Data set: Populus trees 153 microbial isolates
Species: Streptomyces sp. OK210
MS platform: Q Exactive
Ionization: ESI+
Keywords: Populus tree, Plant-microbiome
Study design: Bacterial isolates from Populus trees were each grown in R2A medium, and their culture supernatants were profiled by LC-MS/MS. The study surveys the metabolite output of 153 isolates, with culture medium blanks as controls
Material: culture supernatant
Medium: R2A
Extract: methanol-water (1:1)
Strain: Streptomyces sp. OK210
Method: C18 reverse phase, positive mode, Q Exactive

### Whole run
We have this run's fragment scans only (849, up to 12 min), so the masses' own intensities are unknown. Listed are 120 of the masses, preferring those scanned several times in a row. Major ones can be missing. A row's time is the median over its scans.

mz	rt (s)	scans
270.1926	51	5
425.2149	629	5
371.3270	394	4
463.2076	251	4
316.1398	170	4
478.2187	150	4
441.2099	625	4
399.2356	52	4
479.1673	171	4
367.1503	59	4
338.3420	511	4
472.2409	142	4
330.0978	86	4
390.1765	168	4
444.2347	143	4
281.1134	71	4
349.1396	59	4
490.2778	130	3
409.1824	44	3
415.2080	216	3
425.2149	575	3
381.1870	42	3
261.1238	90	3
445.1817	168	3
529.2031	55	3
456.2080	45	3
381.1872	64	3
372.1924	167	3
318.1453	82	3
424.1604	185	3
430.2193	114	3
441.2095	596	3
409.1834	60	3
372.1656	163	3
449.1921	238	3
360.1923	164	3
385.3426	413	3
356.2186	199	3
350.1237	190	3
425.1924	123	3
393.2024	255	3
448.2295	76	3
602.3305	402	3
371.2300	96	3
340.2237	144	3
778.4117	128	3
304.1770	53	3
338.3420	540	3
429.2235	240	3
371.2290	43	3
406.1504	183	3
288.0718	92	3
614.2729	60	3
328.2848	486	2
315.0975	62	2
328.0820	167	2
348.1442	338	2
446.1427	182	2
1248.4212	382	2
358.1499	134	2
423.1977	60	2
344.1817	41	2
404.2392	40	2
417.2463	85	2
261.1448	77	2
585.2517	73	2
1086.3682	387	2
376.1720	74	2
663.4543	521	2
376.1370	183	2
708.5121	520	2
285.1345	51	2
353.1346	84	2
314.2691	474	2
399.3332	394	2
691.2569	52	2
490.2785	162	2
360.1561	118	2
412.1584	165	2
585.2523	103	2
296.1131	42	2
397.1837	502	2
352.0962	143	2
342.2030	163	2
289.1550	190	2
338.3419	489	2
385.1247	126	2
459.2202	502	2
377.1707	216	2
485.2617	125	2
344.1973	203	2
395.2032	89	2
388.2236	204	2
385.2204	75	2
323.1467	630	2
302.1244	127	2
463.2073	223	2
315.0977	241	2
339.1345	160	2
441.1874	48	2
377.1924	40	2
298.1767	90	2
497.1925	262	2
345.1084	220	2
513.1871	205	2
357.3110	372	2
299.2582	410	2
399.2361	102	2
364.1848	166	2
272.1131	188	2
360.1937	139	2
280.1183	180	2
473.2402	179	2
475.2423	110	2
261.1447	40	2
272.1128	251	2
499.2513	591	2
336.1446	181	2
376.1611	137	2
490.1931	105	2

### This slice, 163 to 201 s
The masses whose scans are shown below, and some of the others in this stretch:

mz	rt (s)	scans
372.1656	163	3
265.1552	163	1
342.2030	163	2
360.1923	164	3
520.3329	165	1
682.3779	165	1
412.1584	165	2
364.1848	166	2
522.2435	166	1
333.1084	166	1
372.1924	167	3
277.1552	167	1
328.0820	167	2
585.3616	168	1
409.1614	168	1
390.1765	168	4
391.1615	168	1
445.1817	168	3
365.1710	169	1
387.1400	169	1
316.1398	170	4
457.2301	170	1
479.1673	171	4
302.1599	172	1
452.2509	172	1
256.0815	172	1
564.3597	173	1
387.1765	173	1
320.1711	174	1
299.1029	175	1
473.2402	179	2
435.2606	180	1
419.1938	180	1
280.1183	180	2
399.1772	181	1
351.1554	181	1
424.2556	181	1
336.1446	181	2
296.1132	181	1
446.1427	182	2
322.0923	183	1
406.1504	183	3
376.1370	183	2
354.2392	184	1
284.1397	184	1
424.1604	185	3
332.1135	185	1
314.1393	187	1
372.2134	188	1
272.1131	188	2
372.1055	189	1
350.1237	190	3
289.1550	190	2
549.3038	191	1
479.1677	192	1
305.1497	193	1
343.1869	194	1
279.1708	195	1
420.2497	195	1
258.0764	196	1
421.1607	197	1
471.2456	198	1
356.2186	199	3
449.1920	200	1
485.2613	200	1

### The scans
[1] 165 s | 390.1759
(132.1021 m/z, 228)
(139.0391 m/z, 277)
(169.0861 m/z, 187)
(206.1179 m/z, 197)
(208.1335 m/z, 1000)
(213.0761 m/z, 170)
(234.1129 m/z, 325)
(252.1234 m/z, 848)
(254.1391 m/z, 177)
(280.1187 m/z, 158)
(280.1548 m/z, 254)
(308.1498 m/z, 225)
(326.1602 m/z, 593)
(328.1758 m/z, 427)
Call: Composition C17H28NO9+; not identified further.
Peak assignments: 132.1021 = C6H14NO2+; 139.0391 = C7H7O3+; 169.0861 = C9H13O3+; 206.1179 = C12H16NO2+ (loss of C5H12O7); 208.1335 = C12H18NO2+ (loss of C5H10O7); 213.0761 = C10H13O5+ (loss of C7H15NO4); 252.1234 = C13H18NO4+ (loss of C4H10O5); 254.1391 = C13H20NO4+ (loss of C4H8O5); 280.1187 = C14H18NO5+; 280.1548 = C15H22NO4+ (loss of C2H6O5); 308.1498 = C16H22NO5+; 326.1602 = C16H24NO6+ (loss of CH2O2 + H2O); 328.1758 = C16H26NO6+ (loss of CH2O3)

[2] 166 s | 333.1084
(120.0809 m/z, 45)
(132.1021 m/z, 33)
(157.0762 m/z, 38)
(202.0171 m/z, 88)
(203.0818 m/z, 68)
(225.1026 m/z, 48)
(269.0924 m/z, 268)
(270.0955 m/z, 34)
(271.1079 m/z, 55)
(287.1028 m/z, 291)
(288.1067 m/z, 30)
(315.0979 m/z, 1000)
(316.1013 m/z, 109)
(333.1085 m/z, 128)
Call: Level 3: related to the [M+H]+ ion of Malonyltryptophan, O=C(O)CC(=O)NC(Cc1c[nH]c2ccccc12)C(=O)O, with +C2H2O (+42.0106 Da). So [M+H]+ of C16H16N2O6. The link is tentative.
Peak assignments: 269.0924 = C15H13N2O3+ (loss of CH2O2 + H2O); 271.1079 = C15H15N2O3+ (loss of CH2O3); 287.1028 = C15H15N2O4+ (loss of CH2O2); 315.0979 = C16H15N2O5+ (loss of H2O); 333.1085 = C16H17N2O6+ precursor

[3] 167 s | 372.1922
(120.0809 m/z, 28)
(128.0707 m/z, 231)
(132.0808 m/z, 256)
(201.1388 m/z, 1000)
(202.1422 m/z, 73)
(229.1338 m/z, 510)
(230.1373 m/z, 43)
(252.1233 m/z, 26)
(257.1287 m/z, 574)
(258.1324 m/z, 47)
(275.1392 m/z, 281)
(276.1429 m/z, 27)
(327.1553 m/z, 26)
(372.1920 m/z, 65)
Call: Ion C20H26N3O4+, likely [M+H]+ of C20H25N3O4; structure open.
Peak assignments: 128.0707 = C6H10NO2+; 132.0808 = C9H10N+; 201.1388 = C13H17N2+ (loss of C7H9NO4); 229.1338 = C14H17N2O+ (loss of C6H9NO3); 257.1287 = C15H17N2O2+ (loss of C5H9NO2); 275.1392 = C15H19N2O3+ (loss of C5H7NO); 372.1920 = C20H26N3O4+ precursor

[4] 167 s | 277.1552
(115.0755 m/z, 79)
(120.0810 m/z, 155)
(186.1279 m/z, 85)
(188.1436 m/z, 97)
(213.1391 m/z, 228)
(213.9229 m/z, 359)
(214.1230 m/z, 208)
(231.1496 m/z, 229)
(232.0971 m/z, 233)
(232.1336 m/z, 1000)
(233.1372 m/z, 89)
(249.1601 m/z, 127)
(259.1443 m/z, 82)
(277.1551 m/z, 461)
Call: Composition C15H21N2O3+; not identified further.
Peak assignments: 115.0755 = C6H11O2+ (loss of C9H10N2O); 186.1279 = C13H16N+ (loss of C2H5NO3); 188.1436 = C13H18N+ (loss of C2H3NO3); 213.1391 = C14H17N2+ (loss of CH2O2 + H2O); 214.1230 = C14H16NO+ (loss of CH5NO2); 231.1496 = C14H19N2O+ (loss of CH2O2); 232.0971 = C13H14NO3+ (loss of C2H7N); 232.1336 = C14H18NO2+ (loss of CH3NO); 249.1601 = C14H21N2O2+ (loss of CO); 259.1443 = C15H19N2O2+ (loss of H2O); 277.1551 = C15H21N2O3+ precursor

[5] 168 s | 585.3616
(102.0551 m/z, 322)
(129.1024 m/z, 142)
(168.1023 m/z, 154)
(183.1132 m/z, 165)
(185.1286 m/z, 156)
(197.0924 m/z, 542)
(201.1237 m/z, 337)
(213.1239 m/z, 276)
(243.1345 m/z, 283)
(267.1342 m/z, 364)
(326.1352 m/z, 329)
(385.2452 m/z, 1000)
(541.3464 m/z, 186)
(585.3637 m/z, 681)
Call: Ion C27H49N6O8+, likely [M+H]+ of C27H48N6O8; structure open.
Peak assignments: 102.0551 = C4H8NO2+; 129.1024 = C6H13N2O+; 168.1023 = C9H14NO2+; 183.1132 = C9H15N2O2+; 185.1286 = C9H17N2O2+; 197.0924 = C9H13N2O3+; 201.1237 = C9H17N2O3+; 213.1239 = C10H17N2O3+; 267.1342 = C13H19N2O4+; 326.1352 = C14H20N3O6+; 385.2452 = C18H33N4O5+; 541.3464 = C26H47N5O7+•; 585.3637 = C27H49N6O8+ precursor

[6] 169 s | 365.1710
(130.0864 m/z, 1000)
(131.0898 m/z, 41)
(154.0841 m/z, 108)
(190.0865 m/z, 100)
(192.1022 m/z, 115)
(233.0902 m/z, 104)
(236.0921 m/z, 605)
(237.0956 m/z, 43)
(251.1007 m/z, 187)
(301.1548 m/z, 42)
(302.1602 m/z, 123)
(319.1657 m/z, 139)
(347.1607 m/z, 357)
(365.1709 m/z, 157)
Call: Ion C18H25N2O6+, likely [M+H]+ of C18H24N2O6; structure open.
Peak assignments: 130.0864 = C6H12NO2+; 190.0865 = C11H12NO2+ (loss of C7H13NO4); 192.1022 = C11H14NO2+ (loss of C7H11NO4); 236.0921 = C12H14NO4+ (loss of C6H11NO2); 301.1548 = C17H21N2O3+ (loss of CH2O2 + H2O); 319.1657 = C17H23N2O4+ (loss of CH2O2); 347.1607 = C18H23N2O5+ (loss of H2O); 365.1709 = C18H25N2O6+ precursor

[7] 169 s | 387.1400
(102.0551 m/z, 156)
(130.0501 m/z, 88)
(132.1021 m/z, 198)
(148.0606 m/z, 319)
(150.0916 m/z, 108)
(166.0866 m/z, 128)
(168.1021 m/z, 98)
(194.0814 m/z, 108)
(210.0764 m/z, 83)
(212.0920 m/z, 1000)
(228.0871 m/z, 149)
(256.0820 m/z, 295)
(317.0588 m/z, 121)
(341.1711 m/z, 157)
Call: Ion C16H23N2O9+, likely [M+H]+ of C16H22N2O9; structure open.
Peak assignments: 102.0551 = C4H8NO2+; 130.0501 = C5H8NO3+; 132.1021 = C6H14NO2+; 148.0606 = C5H10NO4+; 150.0916 = C9H12NO+; 166.0866 = C9H12NO2+; 168.1021 = C9H14NO2+; 194.0814 = C10H12NO3+ (loss of C6H11NO6); 210.0764 = C10H12NO4+ (loss of C6H11NO5); 212.0920 = C10H14NO4+ (loss of C6H9NO5); 228.0871 = C10H14NO5+ (loss of C6H9NO4); 256.0820 = C11H14NO6+ (loss of C5H9NO3)

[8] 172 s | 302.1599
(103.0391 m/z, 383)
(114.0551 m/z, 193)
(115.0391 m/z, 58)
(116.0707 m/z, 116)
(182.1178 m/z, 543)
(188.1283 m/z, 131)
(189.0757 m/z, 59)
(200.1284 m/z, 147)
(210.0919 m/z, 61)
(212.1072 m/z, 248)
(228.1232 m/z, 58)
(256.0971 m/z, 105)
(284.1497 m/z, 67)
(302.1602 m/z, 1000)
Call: Composition C14H24NO6+; not identified further.
Peak assignments: 103.0391 = C4H7O3+ (loss of C10H17NO3); 114.0551 = C5H8NO2+ (loss of C9H16O4); 115.0391 = C5H7O3+ (loss of C9H17NO3); 116.0707 = C5H10NO2+ (loss of C9H14O4); 182.1178 = C10H16NO2+ (loss of C4H8O4); 188.1283 = C9H18NO3+ (loss of C5H6O3); 189.0757 = C8H13O5+ (loss of C6H11NO); 200.1284 = C10H18NO3+ (loss of C4H6O3); 212.1072 = C14H14NO+; 228.1232 = C11H18NO4+ (loss of C3H6O2); 284.1497 = C14H22NO5+ (loss of H2O); 302.1602 = C14H24NO6+ precursor

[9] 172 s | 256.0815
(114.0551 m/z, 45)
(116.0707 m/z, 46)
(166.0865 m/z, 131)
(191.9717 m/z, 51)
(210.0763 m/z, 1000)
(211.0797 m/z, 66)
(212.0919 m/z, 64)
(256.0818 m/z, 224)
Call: Composition C11H14NO6+; not identified further.
Peak assignments: 114.0551 = C5H8NO2+ (loss of C6H6O4); 116.0707 = C5H10NO2+ (loss of C6H4O4); 166.0865 = C9H12NO2+ (loss of C2H2O4); 210.0763 = C10H12NO4+ (loss of CH2O2); 212.0919 = C10H14NO4+ (loss of CO2); 256.0818 = C11H14NO6+ precursor

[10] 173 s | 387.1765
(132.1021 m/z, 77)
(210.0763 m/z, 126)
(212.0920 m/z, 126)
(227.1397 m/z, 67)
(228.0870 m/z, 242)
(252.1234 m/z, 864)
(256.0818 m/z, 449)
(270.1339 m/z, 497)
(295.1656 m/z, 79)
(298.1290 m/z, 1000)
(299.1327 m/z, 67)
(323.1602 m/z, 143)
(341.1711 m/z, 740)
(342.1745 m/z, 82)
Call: Ion C17H27N2O8+, likely [M+H]+ of C17H26N2O8; structure open.
Peak assignments: 132.1021 = C6H14NO2+; 210.0763 = C10H12NO4+ (loss of C7H15NO4); 212.0920 = C10H14NO4+ (loss of C7H13NO4); 227.1397 = C11H19N2O3+ (loss of C6H8O5); 228.0870 = C10H14NO5+ (loss of C7H13NO3); 252.1234 = C13H18NO4+ (loss of C4H9NO4); 256.0818 = C11H14NO6+ (loss of C6H13NO2); 270.1339 = C13H20NO5+ (loss of C4H7NO3); 295.1656 = C15H23N2O4+ (loss of C2H4O4); 298.1290 = C14H20NO6+ (loss of C3H7NO2); 323.1602 = C16H23N2O5+ (loss of CH2O2 + H2O); 341.1711 = C16H25N2O6+ (loss of CH2O2)

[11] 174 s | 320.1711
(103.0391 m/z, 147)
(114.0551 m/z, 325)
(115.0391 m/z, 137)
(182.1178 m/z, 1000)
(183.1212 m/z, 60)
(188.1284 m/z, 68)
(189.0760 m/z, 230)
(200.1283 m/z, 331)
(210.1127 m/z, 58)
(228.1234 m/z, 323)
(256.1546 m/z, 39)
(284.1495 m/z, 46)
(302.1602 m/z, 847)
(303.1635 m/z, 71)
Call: Ion C14H26NO7+, likely [M+H]+ of C14H25NO7; structure open.
Peak assignments: 103.0391 = C4H7O3+; 114.0551 = C5H8NO2+; 115.0391 = C5H7O3+; 182.1178 = C10H16NO2+ (loss of C4H10O5); 188.1284 = C9H18NO3+ (loss of C5H8O4); 189.0760 = C8H13O5+ (loss of C6H13NO2); 200.1283 = C10H18NO3+ (loss of C4H8O4); 210.1127 = C11H16NO3+; 228.1234 = C11H18NO4+ (loss of C3H8O3); 284.1495 = C14H22NO5+ (loss of 2 H2O); 302.1602 = C14H24NO6+ (loss of H2O)

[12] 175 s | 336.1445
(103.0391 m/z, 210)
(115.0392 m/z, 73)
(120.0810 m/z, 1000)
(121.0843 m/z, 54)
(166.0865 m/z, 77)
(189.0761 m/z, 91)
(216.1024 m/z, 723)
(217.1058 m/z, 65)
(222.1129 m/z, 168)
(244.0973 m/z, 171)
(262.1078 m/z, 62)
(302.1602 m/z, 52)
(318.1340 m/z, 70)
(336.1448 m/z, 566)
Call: Composition C17H22NO6+; not identified further.
Peak assignments: 103.0391 = C4H7O3+; 115.0392 = C5H7O3+; 166.0865 = C9H12NO2+ (loss of C8H10O4); 189.0761 = C8H13O5+ (loss of C9H9NO); 216.1024 = C13H14NO2+ (loss of C4H8O4); 222.1129 = C12H16NO3+ (loss of C5H6O3); 244.0973 = C14H14NO3+ (loss of C3H8O3); 262.1078 = C14H16NO4+ (loss of C3H6O2); 318.1340 = C17H20NO5+ (loss of H2O); 336.1448 = C17H22NO6+ precursor

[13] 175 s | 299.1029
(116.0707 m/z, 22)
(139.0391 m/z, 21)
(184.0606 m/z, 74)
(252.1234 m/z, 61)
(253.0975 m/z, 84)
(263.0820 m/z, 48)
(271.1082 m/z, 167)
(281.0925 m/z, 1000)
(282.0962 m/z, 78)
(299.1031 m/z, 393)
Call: Ion C16H15N2O4+, likely [M+H]+ of C16H14N2O4; structure open.
Possible structures for C16H14N2O4 [M+H]+ (probability): O=C(O)CCCc1nc(C(=O)O)cc2c1[nH]c1ccccc12 (in silico) 0.17; none of these 0.83
Peak assignments: 184.0606 = C8H10NO4+ (loss of C8H5N); 253.0975 = C15H13N2O2+ (loss of CH2O2); 263.0820 = C16H11N2O2+ (loss of 2 H2O); 271.1082 = C15H15N2O3+ (loss of CO); 281.0925 = C16H13N2O3+ (loss of H2O); 299.1031 = C16H15N2O4+ precursor

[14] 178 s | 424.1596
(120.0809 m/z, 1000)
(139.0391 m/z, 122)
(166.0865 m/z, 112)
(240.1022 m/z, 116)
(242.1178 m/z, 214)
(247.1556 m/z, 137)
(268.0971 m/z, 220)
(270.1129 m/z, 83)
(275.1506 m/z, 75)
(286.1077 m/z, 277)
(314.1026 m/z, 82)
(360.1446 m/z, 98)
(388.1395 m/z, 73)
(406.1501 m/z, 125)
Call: Ion C20H26NO9+, likely [M+H]+ of C20H25NO9; structure open. Likely class: Carboxylic acids and derivatives.
Peak assignments: 139.0391 = C7H7O3+; 166.0865 = C9H12NO2+; 240.1022 = C15H14NO2+ (loss of C5H12O7); 242.1178 = C15H16NO2+ (loss of C5H10O7); 270.1129 = C16H16NO3+ (loss of C4H10O6); 286.1077 = C16H16NO4+ (loss of C4H10O5); 314.1026 = C17H16NO5+; 360.1446 = C19H22NO6+ (loss of CH2O2 + H2O); 388.1395 = C20H22NO7+ (loss of 2 H2O); 406.1501 = C20H24NO8+ (loss of H2O)

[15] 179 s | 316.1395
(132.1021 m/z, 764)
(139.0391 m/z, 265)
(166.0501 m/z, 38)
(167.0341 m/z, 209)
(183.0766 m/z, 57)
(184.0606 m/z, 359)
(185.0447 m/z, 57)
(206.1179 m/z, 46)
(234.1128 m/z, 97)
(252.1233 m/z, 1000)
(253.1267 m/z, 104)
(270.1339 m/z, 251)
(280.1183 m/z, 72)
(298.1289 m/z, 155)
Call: Ion C14H22NO7+, likely [M+H]+ of C14H21NO7; structure open.
Peak assignments: 132.1021 = C6H14NO2+ (loss of C8H8O5); 139.0391 = C7H7O3+ (loss of C7H15NO4); 167.0341 = C8H7O4+ (loss of C6H15NO3); 184.0606 = C8H10NO4+ (loss of C6H12O3); 185.0447 = C8H9O5+ (loss of C6H13NO2); 206.1179 = C12H16NO2+ (loss of C2H6O5); 234.1128 = C13H16NO3+; 252.1233 = C13H18NO4+ (loss of CH2O2 + H2O); 270.1339 = C13H20NO5+ (loss of CH2O2); 280.1183 = C14H18NO5+ (loss of 2 H2O); 298.1289 = C14H20NO6+ (loss of H2O)

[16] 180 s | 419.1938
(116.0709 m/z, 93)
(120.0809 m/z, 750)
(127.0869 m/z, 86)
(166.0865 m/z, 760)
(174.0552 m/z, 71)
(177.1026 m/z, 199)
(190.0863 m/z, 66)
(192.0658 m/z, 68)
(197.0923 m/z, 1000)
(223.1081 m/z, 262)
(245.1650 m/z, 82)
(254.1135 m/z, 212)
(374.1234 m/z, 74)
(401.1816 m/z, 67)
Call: Ion C20H27N4O6+, likely [M+H]+ of C20H26N4O6; structure open.
Peak assignments: 116.0709 = C5H10NO2+; 127.0869 = C6H11N2O+; 166.0865 = C9H12NO2+; 174.0552 = C10H8NO2+; 177.1026 = C10H13N2O+; 190.0863 = C11H12NO2+; 192.0658 = C10H10NO3+; 197.0923 = C9H13N2O3+; 223.1081 = C11H15N2O3+ (loss of C9H12N2O3); 245.1650 = C15H21N2O+ (loss of C5H6N2O5); 254.1135 = C11H16N3O4+ (loss of C9H11NO2); 401.1816 = C20H25N4O5+ (loss of H2O)

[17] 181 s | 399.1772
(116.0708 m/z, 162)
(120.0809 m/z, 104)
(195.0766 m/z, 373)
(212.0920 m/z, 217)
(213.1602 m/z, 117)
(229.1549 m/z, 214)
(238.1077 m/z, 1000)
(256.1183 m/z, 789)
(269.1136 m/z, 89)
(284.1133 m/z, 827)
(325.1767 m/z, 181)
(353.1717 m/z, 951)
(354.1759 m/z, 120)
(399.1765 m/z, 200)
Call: Ion C18H27N2O8+, likely [M+H]+ of C18H26N2O8; structure open.
Peak assignments: 116.0708 = C5H10NO2+; 195.0766 = C9H11N2O3+; 212.0920 = C10H14NO4+ (loss of C8H13NO4); 213.1602 = C11H21N2O2+ (loss of C7H6O6); 229.1549 = C11H21N2O3+ (loss of C7H6O5); 238.1077 = C12H16NO4+ (loss of C6H11NO4); 256.1183 = C12H18NO5+ (loss of C6H9NO3); 269.1136 = C12H17N2O5+ (loss of C6H10O3); 284.1133 = C13H18NO6+ (loss of C5H9NO2); 325.1767 = C16H25N2O5+ (loss of C2H2O3); 353.1717 = C17H25N2O6+ (loss of CH2O2); 399.1765 = C18H27N2O8+ precursor

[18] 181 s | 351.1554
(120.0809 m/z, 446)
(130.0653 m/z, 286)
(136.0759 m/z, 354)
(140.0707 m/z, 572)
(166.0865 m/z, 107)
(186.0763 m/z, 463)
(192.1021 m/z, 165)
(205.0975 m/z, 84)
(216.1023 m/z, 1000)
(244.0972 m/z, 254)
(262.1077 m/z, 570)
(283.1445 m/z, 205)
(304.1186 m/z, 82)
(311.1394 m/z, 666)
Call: Ion C17H23N2O6+, likely [M+H]+ of C17H22N2O6; structure open.
Peak assignments: 130.0653 = C9H8N+; 136.0759 = C8H10NO+; 140.0707 = C7H10NO2+; 166.0865 = C9H12NO2+ (loss of C8H11NO4); 186.0763 = C8H12NO4+ (loss of C9H11NO2); 192.1021 = C11H14NO2+ (loss of C6H9NO4); 205.0975 = C11H13N2O2+ (loss of C6H10O4); 216.1023 = C13H14NO2+ (loss of C4H9NO4); 244.0972 = C14H14NO3+ (loss of C3H9NO3); 262.1077 = C14H16NO4+ (loss of C3H7NO2); 304.1186 = C16H18NO5+ (loss of CH5NO)

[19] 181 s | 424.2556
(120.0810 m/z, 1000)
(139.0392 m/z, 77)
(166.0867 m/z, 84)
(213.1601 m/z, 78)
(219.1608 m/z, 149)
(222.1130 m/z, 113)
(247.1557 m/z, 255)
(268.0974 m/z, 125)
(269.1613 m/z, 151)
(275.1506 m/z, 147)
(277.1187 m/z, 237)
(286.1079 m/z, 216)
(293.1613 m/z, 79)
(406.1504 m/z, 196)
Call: Ion C20H34N5O5+, likely [M+H]+ of C20H33N5O5; structure open. Likely class: Polypeptides.
Peak assignments: 139.0392 = C7H7O3+; 166.0867 = C9H12NO2+; 213.1601 = C11H21N2O2+; 219.1608 = C12H19N4+; 222.1130 = C12H16NO3+; 247.1557 = C13H19N4O+ (loss of C7H15NO4); 269.1613 = C12H21N4O3+ (loss of C8H13NO2); 275.1506 = C14H19N4O2+ (loss of C6H15NO3); 277.1187 = C14H17N2O4+ (loss of C6H17N3O); 293.1613 = C14H21N4O3+ (loss of C6H13NO2)

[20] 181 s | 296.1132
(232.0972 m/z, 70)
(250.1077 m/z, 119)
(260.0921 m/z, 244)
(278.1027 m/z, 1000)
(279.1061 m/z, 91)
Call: Ion C14H18NO6+, likely [M+H]+ of C14H17NO6; structure open.
Peak assignments: 232.0972 = C13H14NO3+ (loss of CH2O2 + H2O); 250.1077 = C13H16NO4+ (loss of CH2O2); 260.0921 = C14H14NO4+ (loss of 2 H2O); 278.1027 = C14H16NO5+ (loss of H2O)

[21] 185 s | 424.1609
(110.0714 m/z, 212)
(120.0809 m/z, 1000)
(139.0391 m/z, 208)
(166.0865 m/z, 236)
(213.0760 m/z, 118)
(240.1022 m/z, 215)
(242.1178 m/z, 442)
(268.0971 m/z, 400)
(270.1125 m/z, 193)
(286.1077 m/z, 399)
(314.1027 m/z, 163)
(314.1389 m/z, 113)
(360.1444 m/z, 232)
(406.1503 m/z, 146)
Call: Ion C20H26NO9+, likely [M+H]+ of C20H25NO9; structure open.
Peak assignments: 139.0391 = C7H7O3+; 166.0865 = C9H12NO2+; 213.0760 = C10H13O5+; 240.1022 = C15H14NO2+ (loss of C5H12O7); 242.1178 = C15H16NO2+ (loss of C5H10O7); 270.1125 = C16H16NO3+ (loss of C4H10O6); 286.1077 = C16H16NO4+ (loss of C4H10O5); 314.1027 = C17H16NO5+; 314.1389 = C18H20NO4+ (loss of C2H6O5); 360.1444 = C19H22NO6+ (loss of CH2O2 + H2O); 406.1503 = C20H24NO8+ (loss of H2O)

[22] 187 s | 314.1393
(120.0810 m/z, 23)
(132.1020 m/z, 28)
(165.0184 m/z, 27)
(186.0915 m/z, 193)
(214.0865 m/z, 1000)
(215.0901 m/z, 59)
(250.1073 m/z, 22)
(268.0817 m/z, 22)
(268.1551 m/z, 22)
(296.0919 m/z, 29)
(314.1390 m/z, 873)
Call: Ion formula probably C18H20NO4+.
Peak assignments: 186.0915 = C12H12NO+ (loss of C6H8O3); 214.0865 = C13H12NO2+ (loss of C5H8O2); 314.1390 = C18H20NO4+ precursor

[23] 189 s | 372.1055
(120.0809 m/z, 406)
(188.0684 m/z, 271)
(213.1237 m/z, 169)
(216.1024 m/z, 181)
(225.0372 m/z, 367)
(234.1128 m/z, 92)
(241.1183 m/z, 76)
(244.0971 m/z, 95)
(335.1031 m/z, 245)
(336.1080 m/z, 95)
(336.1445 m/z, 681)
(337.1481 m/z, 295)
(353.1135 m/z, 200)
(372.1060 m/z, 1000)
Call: Composition C17H19NNaO7+; not identified further. Another ion of the same compound would help confirm this.

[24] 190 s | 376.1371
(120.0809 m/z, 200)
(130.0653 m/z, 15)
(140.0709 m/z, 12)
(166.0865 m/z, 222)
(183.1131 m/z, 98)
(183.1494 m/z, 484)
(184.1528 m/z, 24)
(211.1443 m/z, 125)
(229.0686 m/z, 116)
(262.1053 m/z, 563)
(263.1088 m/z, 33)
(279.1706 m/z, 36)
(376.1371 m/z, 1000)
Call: Ion C17H23NNaO7+, likely [M+Na]+ of C17H23NO7; structure open. Likely class: Carboxylic acids and derivatives. A better scan would help confirm this.
Peak assignments: 166.0865 = C9H12NO2+; 229.0686 = C8H14NaO6+ (loss of C9H9NO); 262.1053 = C12H17NNaO4+ (loss of C5H6O3); 376.1371 = C17H23NNaO7+ precursor

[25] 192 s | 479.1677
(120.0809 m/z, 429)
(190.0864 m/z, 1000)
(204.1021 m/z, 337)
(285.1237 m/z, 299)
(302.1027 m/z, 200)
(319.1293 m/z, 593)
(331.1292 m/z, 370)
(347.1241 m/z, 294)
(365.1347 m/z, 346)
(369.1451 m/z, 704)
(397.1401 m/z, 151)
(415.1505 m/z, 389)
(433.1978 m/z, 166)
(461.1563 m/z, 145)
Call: Precursor loses H2O to 461.1563, CH2O2 + H2O to 415.1505. Tentative formulas, best first: C22H27N2O10+, score 0.59; C23H31N2O5S2+, score 0.21. If right, neutral C22H26N2O10, [M+H]+. Under C22H27N2O10+: assigned ions: 461.1563 C22H25N2O9+, 415.1505 C21H23N2O7+, 397.1401 C21H21N2O6+, 369.1451 C20H21N2O5+, 365.1347 C17H21N2O7+, 347.1241 C17H19N2O6+, 331.1292 C17H19N2O5+, 319.1293 C16H19N2O5+, 302.1027 C16H16NO5+, 285.1237 C16H17N2O3+, 204.1021 C12H14NO2+, 190.0864 C11H12NO2+.

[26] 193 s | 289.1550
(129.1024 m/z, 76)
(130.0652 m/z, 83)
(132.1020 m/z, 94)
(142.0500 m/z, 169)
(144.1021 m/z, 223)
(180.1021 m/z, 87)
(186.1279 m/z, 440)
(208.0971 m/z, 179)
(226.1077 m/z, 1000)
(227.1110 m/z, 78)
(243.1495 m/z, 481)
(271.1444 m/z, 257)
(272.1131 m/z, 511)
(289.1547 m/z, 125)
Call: Ion C16H21N2O3+, likely [M+H]+ of C16H20N2O3; structure open.
Peak assignments: 129.1024 = C6H13N2O+ (loss of C10H8O2); 130.0652 = C9H8N+ (loss of C7H13NO3); 132.1020 = C6H14NO2+ (loss of C10H7NO); 142.0500 = C6H8NO3+ (loss of C10H13N); 144.1021 = C7H14NO2+ (loss of C9H7NO); 180.1021 = C10H14NO2+ (loss of C6H7NO); 186.1279 = C13H16N+ (loss of C3H5NO3); 208.0971 = C11H14NO3+ (loss of C5H7N); 243.1495 = C15H19N2O+ (loss of CH2O2); 271.1444 = C16H19N2O2+ (loss of H2O); 289.1547 = C16H21N2O3+ precursor

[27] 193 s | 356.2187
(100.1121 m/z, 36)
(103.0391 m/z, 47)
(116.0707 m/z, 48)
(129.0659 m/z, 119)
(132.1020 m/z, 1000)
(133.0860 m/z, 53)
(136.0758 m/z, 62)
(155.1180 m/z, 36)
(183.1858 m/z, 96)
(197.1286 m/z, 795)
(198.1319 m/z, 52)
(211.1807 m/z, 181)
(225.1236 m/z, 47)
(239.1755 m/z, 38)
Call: Ion C17H30N3O5+, likely [M+H]+ of C17H29N3O5; structure open. A better scan would help confirm this.
Peak assignments: 103.0391 = C4H7O3+; 116.0707 = C5H10NO2+; 129.0659 = C5H9N2O2+; 132.1020 = C6H14NO2+; 136.0758 = C8H10NO+; 183.1858 = C11H23N2+ (loss of C6H7NO5); 197.1286 = C10H17N2O2+ (loss of C7H13NO3); 211.1807 = C12H23N2O+ (loss of C5H7NO4); 225.1236 = C11H17N2O3+ (loss of C6H13NO2)

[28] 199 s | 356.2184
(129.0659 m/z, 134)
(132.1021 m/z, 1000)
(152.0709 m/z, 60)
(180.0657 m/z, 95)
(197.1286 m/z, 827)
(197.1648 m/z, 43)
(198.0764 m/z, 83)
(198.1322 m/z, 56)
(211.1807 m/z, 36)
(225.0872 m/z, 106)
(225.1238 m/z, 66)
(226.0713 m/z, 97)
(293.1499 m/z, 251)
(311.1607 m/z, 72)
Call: Ion C17H30N3O5+, likely [M+H]+ of C17H29N3O5; structure open.
Peak assignments: 129.0659 = C5H9N2O2+; 132.1021 = C6H14NO2+; 152.0709 = C8H10NO2+; 180.0657 = C9H10NO3+ (loss of C8H20N2O2); 197.1286 = C10H17N2O2+ (loss of C7H13NO3); 197.1648 = C11H21N2O+ (loss of C6H9NO4); 198.0764 = C9H12NO4+ (loss of C8H18N2O); 225.0872 = C10H13N2O4+ (loss of C7H17NO); 225.1238 = C11H17N2O3+ (loss of C6H13NO2); 226.0713 = C10H12NO5+ (loss of C7H18N2); 293.1499 = C15H21N2O4+; 311.1607 = C15H23N2O5+ (loss of C2H7N)

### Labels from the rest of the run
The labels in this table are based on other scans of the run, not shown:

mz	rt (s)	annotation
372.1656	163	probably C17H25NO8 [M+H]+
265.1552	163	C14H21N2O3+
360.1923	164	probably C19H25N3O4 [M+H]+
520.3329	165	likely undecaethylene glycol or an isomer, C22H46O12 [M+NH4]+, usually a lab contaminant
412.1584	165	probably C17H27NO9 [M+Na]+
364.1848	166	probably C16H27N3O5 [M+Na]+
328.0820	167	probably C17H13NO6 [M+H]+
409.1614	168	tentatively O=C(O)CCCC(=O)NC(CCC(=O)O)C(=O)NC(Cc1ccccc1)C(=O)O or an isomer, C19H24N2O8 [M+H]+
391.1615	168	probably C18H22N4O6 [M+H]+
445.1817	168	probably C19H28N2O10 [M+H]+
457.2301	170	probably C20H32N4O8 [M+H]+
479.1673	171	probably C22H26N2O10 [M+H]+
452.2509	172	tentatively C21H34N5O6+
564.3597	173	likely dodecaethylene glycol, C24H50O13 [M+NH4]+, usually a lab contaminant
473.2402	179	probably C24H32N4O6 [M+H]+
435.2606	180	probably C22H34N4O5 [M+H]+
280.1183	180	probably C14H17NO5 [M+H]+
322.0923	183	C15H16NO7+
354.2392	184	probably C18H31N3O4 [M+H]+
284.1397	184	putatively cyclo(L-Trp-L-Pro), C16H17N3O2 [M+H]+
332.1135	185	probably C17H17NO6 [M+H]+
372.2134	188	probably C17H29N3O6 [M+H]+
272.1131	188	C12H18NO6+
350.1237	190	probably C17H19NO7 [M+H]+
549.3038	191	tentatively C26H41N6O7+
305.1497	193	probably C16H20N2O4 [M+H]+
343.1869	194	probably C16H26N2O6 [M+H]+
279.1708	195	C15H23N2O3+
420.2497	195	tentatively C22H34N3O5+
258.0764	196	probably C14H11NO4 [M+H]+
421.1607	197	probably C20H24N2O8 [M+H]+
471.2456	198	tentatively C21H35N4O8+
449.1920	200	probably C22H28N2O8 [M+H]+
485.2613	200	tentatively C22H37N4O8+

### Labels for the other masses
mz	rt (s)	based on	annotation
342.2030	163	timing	probably [M+H]+ of the molecule that gives 364.1848 (C16H27N3O5)
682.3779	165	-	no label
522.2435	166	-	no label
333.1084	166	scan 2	probably C16H16N2O6 [M+H]+
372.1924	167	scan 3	probably C20H25N3O4 [M+H]+
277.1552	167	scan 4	C15H21N2O3+
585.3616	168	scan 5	probably C27H48N6O8 [M+H]+
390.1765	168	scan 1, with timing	probably [M+H]+ of the molecule that gives 412.1584 (C17H27NO9)
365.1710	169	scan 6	probably C18H24N2O6 [M+H]+
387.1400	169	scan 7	probably C16H22N2O9 [M+H]+
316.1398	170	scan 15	probably C14H21NO7 [M+H]+
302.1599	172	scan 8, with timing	probably [M+H-H2O]+ of the molecule that gives 320.1711 (C14H25NO7)
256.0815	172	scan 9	C11H14NO6+
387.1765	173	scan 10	probably C17H26N2O8 [M+H]+
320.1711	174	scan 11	probably C14H25NO7 [M+H]+
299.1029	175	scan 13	probably C16H14N2O4 [M+H]+
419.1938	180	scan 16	probably C20H26N4O6 [M+H]+
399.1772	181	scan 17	probably C18H26N2O8 [M+H]+
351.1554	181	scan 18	probably C17H22N2O6 [M+H]+
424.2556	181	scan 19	probably C20H33N5O5 [M+H]+
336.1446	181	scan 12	C17H22NO6+
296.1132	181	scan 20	probably C14H17NO6 [M+H]+
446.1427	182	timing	probably [M+Na]+ of the molecule that gives 424.1604 (C20H25NO9)
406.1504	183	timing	probably [M+H-H2O]+ of the molecule that gives 424.1604 (C20H25NO9)
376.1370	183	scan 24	probably C17H23NO7 [M+Na]+
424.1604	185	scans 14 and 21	probably C20H25NO9 [M+H]+
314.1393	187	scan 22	tentatively C18H20NO4+
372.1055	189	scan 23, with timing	probably [M+Na]+ of the molecule that gives 350.1237 (C17H19NO7)
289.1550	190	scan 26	probably C16H20N2O3 [M+H]+
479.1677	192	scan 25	no label
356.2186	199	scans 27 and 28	probably C17H29N3O5 [M+H]+

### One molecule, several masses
- At 165 s, 2 masses probably come from one molecule, C17H27NO9: 412.1584 [M+Na]+ and 390.1765 [M+H]+.
- At 166 s, 2 masses probably come from one molecule, C16H27N3O5: 364.1848 [M+Na]+ and 342.2030 [M+H]+.
- At 174 s, 2 masses probably come from one molecule, C14H25NO7: 320.1711 [M+H]+ and 302.1599 [M+H-H2O]+.
- At 185 s, 3 masses probably come from one molecule, C20H25NO9: 424.1604 [M+H]+, 446.1427 [M+Na]+ and 406.1504 [M+H-H2O]+.
- At 190 s, 2 masses probably come from one molecule, C17H19NO7: 350.1237 [M+H]+ and 372.1055 [M+Na]+.